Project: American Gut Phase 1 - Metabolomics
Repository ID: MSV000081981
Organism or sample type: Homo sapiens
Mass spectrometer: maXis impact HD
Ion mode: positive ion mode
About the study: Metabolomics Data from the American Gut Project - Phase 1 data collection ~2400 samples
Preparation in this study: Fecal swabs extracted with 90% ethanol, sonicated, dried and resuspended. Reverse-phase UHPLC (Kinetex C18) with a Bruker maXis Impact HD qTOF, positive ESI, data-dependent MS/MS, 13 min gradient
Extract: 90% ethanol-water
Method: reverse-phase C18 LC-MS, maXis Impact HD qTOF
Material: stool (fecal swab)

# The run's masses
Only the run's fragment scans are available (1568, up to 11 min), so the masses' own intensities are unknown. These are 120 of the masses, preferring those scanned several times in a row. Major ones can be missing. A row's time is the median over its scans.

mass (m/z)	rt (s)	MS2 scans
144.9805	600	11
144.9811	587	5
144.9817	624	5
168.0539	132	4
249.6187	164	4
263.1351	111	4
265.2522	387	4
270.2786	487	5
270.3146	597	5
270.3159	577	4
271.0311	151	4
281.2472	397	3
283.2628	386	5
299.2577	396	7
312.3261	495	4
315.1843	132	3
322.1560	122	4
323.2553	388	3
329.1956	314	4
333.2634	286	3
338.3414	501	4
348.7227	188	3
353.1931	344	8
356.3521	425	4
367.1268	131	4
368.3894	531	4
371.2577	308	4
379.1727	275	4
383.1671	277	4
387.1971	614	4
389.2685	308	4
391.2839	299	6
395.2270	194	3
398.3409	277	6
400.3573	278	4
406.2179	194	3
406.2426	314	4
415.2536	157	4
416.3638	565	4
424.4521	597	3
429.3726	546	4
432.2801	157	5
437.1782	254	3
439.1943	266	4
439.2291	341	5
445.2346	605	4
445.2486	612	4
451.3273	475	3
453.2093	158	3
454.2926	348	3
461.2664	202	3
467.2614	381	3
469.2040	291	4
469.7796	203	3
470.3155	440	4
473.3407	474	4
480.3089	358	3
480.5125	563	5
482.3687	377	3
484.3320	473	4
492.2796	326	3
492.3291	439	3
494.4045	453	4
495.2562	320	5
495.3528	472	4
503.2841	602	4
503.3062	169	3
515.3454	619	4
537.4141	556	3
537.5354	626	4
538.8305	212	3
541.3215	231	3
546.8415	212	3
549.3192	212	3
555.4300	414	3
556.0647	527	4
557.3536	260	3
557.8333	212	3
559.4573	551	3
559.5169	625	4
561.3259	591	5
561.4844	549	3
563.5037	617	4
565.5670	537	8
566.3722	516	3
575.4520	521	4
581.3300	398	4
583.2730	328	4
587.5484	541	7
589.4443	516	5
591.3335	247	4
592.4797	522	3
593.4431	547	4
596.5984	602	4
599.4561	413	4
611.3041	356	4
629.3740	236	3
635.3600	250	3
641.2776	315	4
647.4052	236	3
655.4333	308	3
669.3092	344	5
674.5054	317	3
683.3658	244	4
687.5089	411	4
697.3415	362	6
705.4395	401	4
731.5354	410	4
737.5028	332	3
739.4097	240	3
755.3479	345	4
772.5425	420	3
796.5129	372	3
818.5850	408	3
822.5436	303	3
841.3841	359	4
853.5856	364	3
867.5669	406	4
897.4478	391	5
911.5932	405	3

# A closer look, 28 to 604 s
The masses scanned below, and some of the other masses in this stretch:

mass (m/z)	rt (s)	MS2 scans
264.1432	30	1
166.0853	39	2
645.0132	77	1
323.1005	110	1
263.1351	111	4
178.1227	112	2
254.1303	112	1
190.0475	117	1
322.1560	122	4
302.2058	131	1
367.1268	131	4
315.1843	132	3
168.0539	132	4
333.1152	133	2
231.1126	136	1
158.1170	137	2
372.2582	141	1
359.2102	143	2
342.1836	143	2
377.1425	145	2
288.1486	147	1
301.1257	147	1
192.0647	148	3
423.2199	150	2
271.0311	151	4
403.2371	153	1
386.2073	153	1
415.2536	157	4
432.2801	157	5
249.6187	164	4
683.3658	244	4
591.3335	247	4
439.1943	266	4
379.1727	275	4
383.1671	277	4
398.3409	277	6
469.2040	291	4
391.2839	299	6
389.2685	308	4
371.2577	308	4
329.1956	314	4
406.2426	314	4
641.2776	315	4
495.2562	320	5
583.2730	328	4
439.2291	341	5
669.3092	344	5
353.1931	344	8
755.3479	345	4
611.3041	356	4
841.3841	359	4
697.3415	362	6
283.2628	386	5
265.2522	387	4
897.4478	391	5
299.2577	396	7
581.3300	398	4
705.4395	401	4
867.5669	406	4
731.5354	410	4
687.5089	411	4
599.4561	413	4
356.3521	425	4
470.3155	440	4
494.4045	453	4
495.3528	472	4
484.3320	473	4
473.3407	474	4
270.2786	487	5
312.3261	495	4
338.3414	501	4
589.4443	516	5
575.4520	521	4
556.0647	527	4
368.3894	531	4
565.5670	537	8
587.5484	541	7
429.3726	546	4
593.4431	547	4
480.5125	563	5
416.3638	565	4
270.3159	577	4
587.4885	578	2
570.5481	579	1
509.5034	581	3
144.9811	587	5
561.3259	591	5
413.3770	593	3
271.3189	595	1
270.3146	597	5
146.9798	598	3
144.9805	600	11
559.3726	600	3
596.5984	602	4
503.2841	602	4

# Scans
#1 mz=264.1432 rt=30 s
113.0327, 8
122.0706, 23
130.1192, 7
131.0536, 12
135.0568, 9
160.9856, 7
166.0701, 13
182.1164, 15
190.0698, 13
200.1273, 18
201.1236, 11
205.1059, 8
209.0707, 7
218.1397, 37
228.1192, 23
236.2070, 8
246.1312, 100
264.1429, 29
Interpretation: Precursor loses H2O to 246.1312, CH2O2 + H2O to 200.1273. The ion is C11H22NO6+. A better scan would help confirm this.

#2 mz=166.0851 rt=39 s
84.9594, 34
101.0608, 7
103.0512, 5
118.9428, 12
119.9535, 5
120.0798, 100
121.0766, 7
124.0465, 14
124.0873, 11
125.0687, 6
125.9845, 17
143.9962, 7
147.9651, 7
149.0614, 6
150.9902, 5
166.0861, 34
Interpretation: Precursor loses CH2O2 to 120.0798. Likely formula C9H11NO2 ([M+H]+, ion C9H12NO2+). A better scan would help confirm this. Estimated probability 0.86.
Possible structures (probability): Cinnamic acid, O=C(O)C=Cc1ccccc1 as [M+NH4]+ (0.17); Phenylalanine, NC(Cc1ccccc1)C(=O)O as [M+H]+ (0.03); none of these (0.80)

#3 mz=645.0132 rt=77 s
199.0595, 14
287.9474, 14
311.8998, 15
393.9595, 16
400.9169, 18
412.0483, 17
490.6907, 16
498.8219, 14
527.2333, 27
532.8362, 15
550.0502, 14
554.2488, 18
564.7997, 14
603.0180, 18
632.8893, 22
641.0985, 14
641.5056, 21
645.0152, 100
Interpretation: Reads as inorganic or metal-containing ion. Estimated probability 0.65.

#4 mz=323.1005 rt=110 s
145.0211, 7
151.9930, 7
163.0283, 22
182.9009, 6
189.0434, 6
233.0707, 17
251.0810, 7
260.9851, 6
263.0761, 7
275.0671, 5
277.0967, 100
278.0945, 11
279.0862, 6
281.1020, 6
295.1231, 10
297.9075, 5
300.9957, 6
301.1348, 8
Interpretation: Reads as metal adduct ion. Estimated probability 0.51.

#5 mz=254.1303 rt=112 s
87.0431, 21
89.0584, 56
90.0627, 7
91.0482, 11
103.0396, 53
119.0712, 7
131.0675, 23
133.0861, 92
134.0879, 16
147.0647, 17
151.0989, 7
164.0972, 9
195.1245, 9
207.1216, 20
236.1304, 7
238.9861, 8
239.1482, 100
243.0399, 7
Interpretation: No confident formula. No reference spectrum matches.

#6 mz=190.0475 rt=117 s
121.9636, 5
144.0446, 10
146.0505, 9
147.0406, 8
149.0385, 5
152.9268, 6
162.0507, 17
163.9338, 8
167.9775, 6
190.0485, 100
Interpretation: Precursor loses HNCO to 147.0406. Best ion formula, uncertain: C8H9NNaO3+. A better scan would help confirm this.

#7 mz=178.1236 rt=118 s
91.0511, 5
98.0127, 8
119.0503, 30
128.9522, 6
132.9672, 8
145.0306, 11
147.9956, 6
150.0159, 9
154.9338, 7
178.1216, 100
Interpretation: Precursor loses C3H9N to 119.0503. The ion is C11H16NO+. A better scan would help confirm this.

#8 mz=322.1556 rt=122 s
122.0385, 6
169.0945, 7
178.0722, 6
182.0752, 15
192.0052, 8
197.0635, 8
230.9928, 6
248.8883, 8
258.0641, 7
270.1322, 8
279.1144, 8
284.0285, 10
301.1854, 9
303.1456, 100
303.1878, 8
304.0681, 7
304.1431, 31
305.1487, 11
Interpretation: Best ion formula, uncertain: C19H20N3O2+. A better scan would help confirm this.

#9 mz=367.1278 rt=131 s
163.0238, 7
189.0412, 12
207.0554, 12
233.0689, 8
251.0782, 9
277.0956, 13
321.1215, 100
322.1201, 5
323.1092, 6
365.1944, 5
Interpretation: Precursor loses CH2O2 to 321.1215. Likely formula C18H17F3N2O3 ([M+H]+, ion C18H18F3N2O3+). A better scan would help confirm this. Estimated probability 0.78.
Possible structures for C18H17F3N2O3 [M+H]+ (probability): Ridogrel, O=C(O)CCCCON=C(c1cccnc1)c1cccc(C(F)(F)F)c1 (0.25); none of these (0.75)

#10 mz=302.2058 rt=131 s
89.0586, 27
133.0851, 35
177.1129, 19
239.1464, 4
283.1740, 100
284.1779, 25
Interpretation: Probably not a sample metabolite as such: magnesium adduct ion, MgC16H31O2Na+. Estimated probability 0.53.

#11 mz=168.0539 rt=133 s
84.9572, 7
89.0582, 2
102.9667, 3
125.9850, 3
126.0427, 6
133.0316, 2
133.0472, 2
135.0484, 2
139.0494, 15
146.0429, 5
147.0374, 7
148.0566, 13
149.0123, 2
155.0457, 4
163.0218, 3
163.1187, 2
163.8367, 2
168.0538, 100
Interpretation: Precursor loses C2H2O to 126.0427. Low-mass fragments fit 139.0494 C6H7N2O2+. No confident formula. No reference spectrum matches.

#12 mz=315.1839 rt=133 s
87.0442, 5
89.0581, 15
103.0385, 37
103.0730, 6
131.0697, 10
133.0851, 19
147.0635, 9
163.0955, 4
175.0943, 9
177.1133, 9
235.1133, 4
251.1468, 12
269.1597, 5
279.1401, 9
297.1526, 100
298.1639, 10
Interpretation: Probably not a sample metabolite as such: magnesium adduct ion, MgC15H31O3S+. Estimated probability 0.50.

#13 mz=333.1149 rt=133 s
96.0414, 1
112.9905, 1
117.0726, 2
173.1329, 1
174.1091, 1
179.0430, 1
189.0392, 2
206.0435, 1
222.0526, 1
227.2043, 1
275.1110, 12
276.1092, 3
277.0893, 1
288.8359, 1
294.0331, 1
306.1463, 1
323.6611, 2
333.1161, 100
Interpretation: Best ion formula, uncertain: C12H22NaO9+. A better scan would help confirm this. Estimated probability 0.87.

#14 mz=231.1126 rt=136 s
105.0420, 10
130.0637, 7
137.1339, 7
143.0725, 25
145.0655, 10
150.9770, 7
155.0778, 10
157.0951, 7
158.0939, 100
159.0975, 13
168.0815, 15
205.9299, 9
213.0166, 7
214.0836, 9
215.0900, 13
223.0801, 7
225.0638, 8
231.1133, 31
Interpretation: Fragment formulas: 168.0815 C12H10N+, 145.0655 C10H9O+. Likely formula C13H14N2O2 ([M+H]+, ion C13H15N2O2+). Some main peaks are unassigned, so the spectrum may be mixed.

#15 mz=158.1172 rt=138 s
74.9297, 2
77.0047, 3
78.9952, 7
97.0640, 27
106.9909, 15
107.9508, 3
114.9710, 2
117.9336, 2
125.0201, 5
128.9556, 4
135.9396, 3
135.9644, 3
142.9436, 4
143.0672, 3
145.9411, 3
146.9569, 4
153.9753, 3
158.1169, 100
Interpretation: Best ion formula, uncertain: C8H16NO2+.

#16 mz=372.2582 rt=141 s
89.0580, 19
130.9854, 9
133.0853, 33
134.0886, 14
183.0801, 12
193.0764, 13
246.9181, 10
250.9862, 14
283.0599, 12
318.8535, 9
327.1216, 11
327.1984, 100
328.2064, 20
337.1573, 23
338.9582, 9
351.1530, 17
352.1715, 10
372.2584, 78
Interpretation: Precursor loses C2H7N to 327.1984. No confident formula. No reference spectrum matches.

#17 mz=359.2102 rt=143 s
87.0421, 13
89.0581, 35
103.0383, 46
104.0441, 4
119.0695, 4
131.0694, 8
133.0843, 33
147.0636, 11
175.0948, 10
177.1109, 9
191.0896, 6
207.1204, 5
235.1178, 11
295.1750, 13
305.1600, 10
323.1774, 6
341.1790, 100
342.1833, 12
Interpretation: Probably not a sample metabolite as such: magnesium adduct ion, MgC17H35O4S+. Estimated probability 0.81.

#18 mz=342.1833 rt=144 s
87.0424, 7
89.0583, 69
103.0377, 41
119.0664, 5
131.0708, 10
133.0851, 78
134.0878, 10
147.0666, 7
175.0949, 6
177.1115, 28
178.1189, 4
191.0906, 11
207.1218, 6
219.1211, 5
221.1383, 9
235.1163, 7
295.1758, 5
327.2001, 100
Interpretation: Probably not a sample metabolite as such: magnesium adduct ion, MgC18H28N3S+. Estimated probability 0.64.

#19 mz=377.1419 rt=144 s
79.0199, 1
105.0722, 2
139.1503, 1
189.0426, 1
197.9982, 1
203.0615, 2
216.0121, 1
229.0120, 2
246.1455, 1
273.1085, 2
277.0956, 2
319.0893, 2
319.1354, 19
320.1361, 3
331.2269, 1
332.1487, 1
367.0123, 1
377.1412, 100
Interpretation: Best ion formula, uncertain: C14H26NaO10+. A better scan would help confirm this. Estimated probability 0.90.

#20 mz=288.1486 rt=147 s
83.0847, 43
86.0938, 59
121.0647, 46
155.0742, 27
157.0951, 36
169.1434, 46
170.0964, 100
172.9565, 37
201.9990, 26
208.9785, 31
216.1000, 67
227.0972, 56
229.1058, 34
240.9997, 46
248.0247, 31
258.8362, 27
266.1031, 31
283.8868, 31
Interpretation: Low-mass fragments fit 170.0964 C12H12N+, 83.0847 C6H11+. No confident formula. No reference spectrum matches.

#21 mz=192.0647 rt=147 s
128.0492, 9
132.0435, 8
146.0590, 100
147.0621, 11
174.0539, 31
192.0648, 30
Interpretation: Precursor loses H2O to 174.0539, CH2O2 to 146.0590. Fragment formulas: 174.0539 C10H8NO2+, 146.0590 C9H8NO+, 132.0435 C8H6NO+, 128.0492 C9H6N+. [M+H]+ of C10H9NO3, probably (2-oxo-2,3-dihydro-1H-indol-3-yl)acetic acid, O=C(O)CC1C(O)=Nc2ccccc21. Estimated probability 0.78.
Possible structures for C10H9NO3 [M+H]+ (probability): (2-oxo-2,3-dihydro-1H-indol-3-yl)acetic acid, O=C(O)CC1C(O)=Nc2ccccc21 (0.78); 4-hydroxy-1,2-dihydroquinoline-2-carboxylic acid, O=C(O)C1C=C(O)c2ccccc2N1 (0.03); none of these (0.19)

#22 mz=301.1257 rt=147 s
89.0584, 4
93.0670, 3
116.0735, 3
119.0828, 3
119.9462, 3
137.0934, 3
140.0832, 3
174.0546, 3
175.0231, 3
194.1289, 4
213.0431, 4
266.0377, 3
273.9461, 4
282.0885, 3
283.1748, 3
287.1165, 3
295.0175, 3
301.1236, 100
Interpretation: The ion is C12H22NaO7+. Another ion of the same compound would help confirm this.

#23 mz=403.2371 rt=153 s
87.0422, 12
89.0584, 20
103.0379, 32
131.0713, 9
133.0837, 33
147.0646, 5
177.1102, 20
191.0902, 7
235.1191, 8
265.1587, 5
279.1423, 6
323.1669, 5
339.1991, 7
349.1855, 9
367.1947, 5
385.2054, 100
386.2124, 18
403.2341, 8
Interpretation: Probably not a sample metabolite as such: magnesium adduct ion, MgC14H36N4O6Na+. Estimated probability 0.73.

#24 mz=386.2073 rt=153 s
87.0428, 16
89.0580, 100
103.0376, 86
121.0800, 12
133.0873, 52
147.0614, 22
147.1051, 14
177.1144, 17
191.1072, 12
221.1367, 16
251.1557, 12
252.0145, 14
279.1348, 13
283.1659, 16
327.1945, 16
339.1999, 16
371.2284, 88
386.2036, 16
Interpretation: Fragment formulas: 283.1659 C14H23N2O4+, 279.1348 C14H19N2O4+, 191.1072 C12H15O2+. Best ion formula, uncertain: C21H28N3O4+. Estimated probability 0.57.

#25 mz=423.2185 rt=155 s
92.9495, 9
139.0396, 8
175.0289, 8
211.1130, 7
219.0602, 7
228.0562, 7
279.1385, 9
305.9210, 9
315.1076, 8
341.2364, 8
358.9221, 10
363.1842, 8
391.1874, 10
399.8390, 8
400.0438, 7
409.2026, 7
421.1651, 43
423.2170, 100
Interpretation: Low-mass fragments fit 139.0396 C7H7O3+. No confident formula. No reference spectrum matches.

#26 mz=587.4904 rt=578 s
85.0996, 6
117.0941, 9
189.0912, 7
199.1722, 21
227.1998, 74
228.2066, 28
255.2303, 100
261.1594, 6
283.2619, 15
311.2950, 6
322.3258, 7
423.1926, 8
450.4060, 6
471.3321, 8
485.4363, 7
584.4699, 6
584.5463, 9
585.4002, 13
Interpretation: Fragment formulas: 485.4363 C33H57O2+, 283.2619 C18H35O2+, 255.2303 C16H31O2+, 227.1998 C14H27O2+. Likely formula C34H66O7 ([M+H]+, ion C34H67O7+). Estimated probability 0.83.
Possible structures for C34H66O7 [M+H]+ (probability): CCCCCCCCCCCCCC(=O)OCCOCCOCCOCCOC(=O)CCCCCCCCCCC (in silico) (0.21); none of these (0.79)

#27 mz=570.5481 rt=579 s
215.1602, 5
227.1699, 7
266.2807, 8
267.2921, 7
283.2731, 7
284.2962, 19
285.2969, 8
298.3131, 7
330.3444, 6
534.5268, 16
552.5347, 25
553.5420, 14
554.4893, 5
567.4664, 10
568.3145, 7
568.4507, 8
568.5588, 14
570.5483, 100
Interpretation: Precursor loses H2O to 552.5347, 2 H2O to 534.5268. Best ion formula, uncertain: C35H72NO4+.

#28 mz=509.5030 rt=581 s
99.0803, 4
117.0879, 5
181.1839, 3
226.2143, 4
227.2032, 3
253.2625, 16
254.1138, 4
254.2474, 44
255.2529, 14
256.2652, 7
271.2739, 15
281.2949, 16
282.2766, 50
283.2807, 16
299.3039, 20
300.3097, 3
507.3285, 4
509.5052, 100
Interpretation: Best ion formula, uncertain: C32H65N2O2+. A better scan would help confirm this. Estimated probability 0.77.
Possible structures for C32H64N2O2 [M+H]+ (probability): N-[2-(tetradecanoylamino)ethyl]hexadecanamide, CCCCCCCCCCCCCCCC(=O)NCCNC(=O)CCCCCCCCCCCCC (0.11); N-[4-(tetradecanoylamino)butyl]tetradecanamide, CCCCCCCCCCCCCC(=O)NCCCCNC(=O)CCCCCCCCCCCCC (0.03); none of these (0.86)

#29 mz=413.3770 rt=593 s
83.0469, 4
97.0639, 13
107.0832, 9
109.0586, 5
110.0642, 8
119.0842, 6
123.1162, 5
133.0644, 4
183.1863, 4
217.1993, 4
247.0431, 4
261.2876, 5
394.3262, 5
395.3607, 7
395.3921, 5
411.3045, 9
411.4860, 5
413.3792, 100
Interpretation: Fragments: 133.0644 C9H9O+, 123.1162 C9H15+, 97.0639 C6H9O+. Best ion formula, uncertain: C29H49O+.

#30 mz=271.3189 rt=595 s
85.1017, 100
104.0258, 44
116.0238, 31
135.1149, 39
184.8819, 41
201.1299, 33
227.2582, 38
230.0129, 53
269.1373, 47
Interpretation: Best ion formula, uncertain: C18H40N+. What was isolated is the M+1 isotope of that ion.

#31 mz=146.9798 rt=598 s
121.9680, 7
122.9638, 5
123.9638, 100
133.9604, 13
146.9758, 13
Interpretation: Reads as inorganic or metal-containing ion. Estimated probability 0.80.

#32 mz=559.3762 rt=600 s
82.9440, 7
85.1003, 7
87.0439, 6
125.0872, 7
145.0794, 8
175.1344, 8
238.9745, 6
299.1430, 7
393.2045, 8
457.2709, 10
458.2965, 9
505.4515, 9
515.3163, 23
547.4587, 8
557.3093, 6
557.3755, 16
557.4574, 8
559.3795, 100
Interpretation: Low-mass fragments fit 87.0439 C4H7O2+, 85.1003 C6H13+. No confident formula. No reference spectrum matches.

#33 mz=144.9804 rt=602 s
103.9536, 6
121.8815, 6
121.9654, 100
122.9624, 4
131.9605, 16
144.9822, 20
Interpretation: Reads as inorganic or metal-containing ion. Estimated probability 0.80.

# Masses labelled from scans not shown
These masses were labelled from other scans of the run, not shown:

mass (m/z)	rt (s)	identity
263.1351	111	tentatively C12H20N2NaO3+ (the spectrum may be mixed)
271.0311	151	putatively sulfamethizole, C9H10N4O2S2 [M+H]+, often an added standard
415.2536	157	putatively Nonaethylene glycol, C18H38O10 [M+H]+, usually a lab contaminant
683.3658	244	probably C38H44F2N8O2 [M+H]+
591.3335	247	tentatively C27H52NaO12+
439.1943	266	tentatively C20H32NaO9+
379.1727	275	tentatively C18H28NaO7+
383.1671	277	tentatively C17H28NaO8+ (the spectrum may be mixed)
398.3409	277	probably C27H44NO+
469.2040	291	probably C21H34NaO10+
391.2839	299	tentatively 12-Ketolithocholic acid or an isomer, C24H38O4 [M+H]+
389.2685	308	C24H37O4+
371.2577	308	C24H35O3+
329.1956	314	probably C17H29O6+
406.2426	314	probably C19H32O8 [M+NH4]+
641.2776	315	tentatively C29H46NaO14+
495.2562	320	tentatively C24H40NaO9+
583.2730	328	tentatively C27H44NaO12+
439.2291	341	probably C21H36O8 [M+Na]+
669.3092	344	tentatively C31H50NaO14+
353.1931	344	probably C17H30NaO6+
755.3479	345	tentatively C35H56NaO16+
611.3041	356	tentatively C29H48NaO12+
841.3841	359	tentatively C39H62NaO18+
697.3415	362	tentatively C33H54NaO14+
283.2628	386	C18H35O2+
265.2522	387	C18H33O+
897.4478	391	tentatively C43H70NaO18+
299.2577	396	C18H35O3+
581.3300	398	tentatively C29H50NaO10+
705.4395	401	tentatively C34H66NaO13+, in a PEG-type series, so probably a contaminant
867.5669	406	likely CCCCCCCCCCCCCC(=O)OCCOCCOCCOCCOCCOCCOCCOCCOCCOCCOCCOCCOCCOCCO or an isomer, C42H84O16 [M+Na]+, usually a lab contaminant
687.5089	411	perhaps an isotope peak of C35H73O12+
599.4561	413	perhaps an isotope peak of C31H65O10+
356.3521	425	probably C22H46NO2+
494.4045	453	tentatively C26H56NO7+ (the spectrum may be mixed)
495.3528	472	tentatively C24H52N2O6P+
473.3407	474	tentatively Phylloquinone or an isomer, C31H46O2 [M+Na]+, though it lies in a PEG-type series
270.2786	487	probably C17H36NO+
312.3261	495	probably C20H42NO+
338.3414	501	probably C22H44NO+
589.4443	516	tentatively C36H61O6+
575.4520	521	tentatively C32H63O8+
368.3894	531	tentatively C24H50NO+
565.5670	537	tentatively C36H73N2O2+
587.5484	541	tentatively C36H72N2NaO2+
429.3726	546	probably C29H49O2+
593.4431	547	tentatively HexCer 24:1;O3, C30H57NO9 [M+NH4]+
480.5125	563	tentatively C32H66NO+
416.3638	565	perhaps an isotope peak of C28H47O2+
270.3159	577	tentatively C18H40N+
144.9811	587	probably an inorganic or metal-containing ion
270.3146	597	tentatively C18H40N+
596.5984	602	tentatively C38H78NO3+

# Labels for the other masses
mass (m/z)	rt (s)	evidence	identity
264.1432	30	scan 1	probably C11H22NO6+
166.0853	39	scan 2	probably C9H11NO2 [M+H]+
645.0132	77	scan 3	probably an inorganic or metal-containing ion
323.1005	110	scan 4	probably a metal adduct ion
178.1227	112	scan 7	probably C11H16NO+
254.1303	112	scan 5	not assigned
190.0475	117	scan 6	tentatively C8H9NNaO3+
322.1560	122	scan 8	tentatively C19H20N3O2+
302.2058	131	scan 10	probably a magnesium adduct ion
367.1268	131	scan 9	probably C18H17F3N2O3 [M+H]+
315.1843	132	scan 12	probably a magnesium adduct ion, in a PEG-type series, so probably a contaminant
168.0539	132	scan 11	not assigned
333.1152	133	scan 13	tentatively C12H22NaO9+
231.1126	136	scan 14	probably C13H14N2O2 [M+H]+ (the spectrum may be mixed)
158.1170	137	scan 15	tentatively C8H16NO2+
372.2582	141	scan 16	not assigned
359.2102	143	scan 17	probably a magnesium adduct ion, in a PEG-type series, so probably a contaminant
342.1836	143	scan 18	probably a magnesium adduct ion, in a PEG-type series, so probably a contaminant
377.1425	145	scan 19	tentatively C14H26NaO10+
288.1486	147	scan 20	not assigned
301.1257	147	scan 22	probably C12H22NaO7+
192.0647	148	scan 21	likely (2-oxo-2,3-dihydro-1H-indol-3-yl)acetic acid, C10H9NO3 [M+H]+
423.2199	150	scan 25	not assigned
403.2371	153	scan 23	probably a magnesium adduct ion, in a PEG-type series, so probably a contaminant
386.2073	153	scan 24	tentatively C21H28N3O4+
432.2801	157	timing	probably [M+NH4]+ of the molecule that gives 415.2536 (putatively Nonaethylene glycol), usually a lab contaminant
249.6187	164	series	likely an ethoxylated polymer, in a series 44.026 Da apart in neutral mass
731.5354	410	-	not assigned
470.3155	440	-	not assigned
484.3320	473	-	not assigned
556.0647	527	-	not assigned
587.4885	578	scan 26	probably C34H66O7 [M+H]+
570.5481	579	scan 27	tentatively C35H72NO4+
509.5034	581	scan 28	tentatively C32H65N2O2+
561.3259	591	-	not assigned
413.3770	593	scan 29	tentatively C29H49O+
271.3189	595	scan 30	perhaps an isotope peak of C18H40N+
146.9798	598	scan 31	probably an inorganic or metal-containing ion
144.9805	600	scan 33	probably an inorganic or metal-containing ion
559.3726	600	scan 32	not assigned
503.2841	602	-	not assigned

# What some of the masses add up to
- At 157 s, 2 masses probably come from one molecule, putatively Nonaethylene glycol (C18H38O10), usually a lab contaminant: 415.2536 [M+H]+ and 432.2801 [M+NH4]+.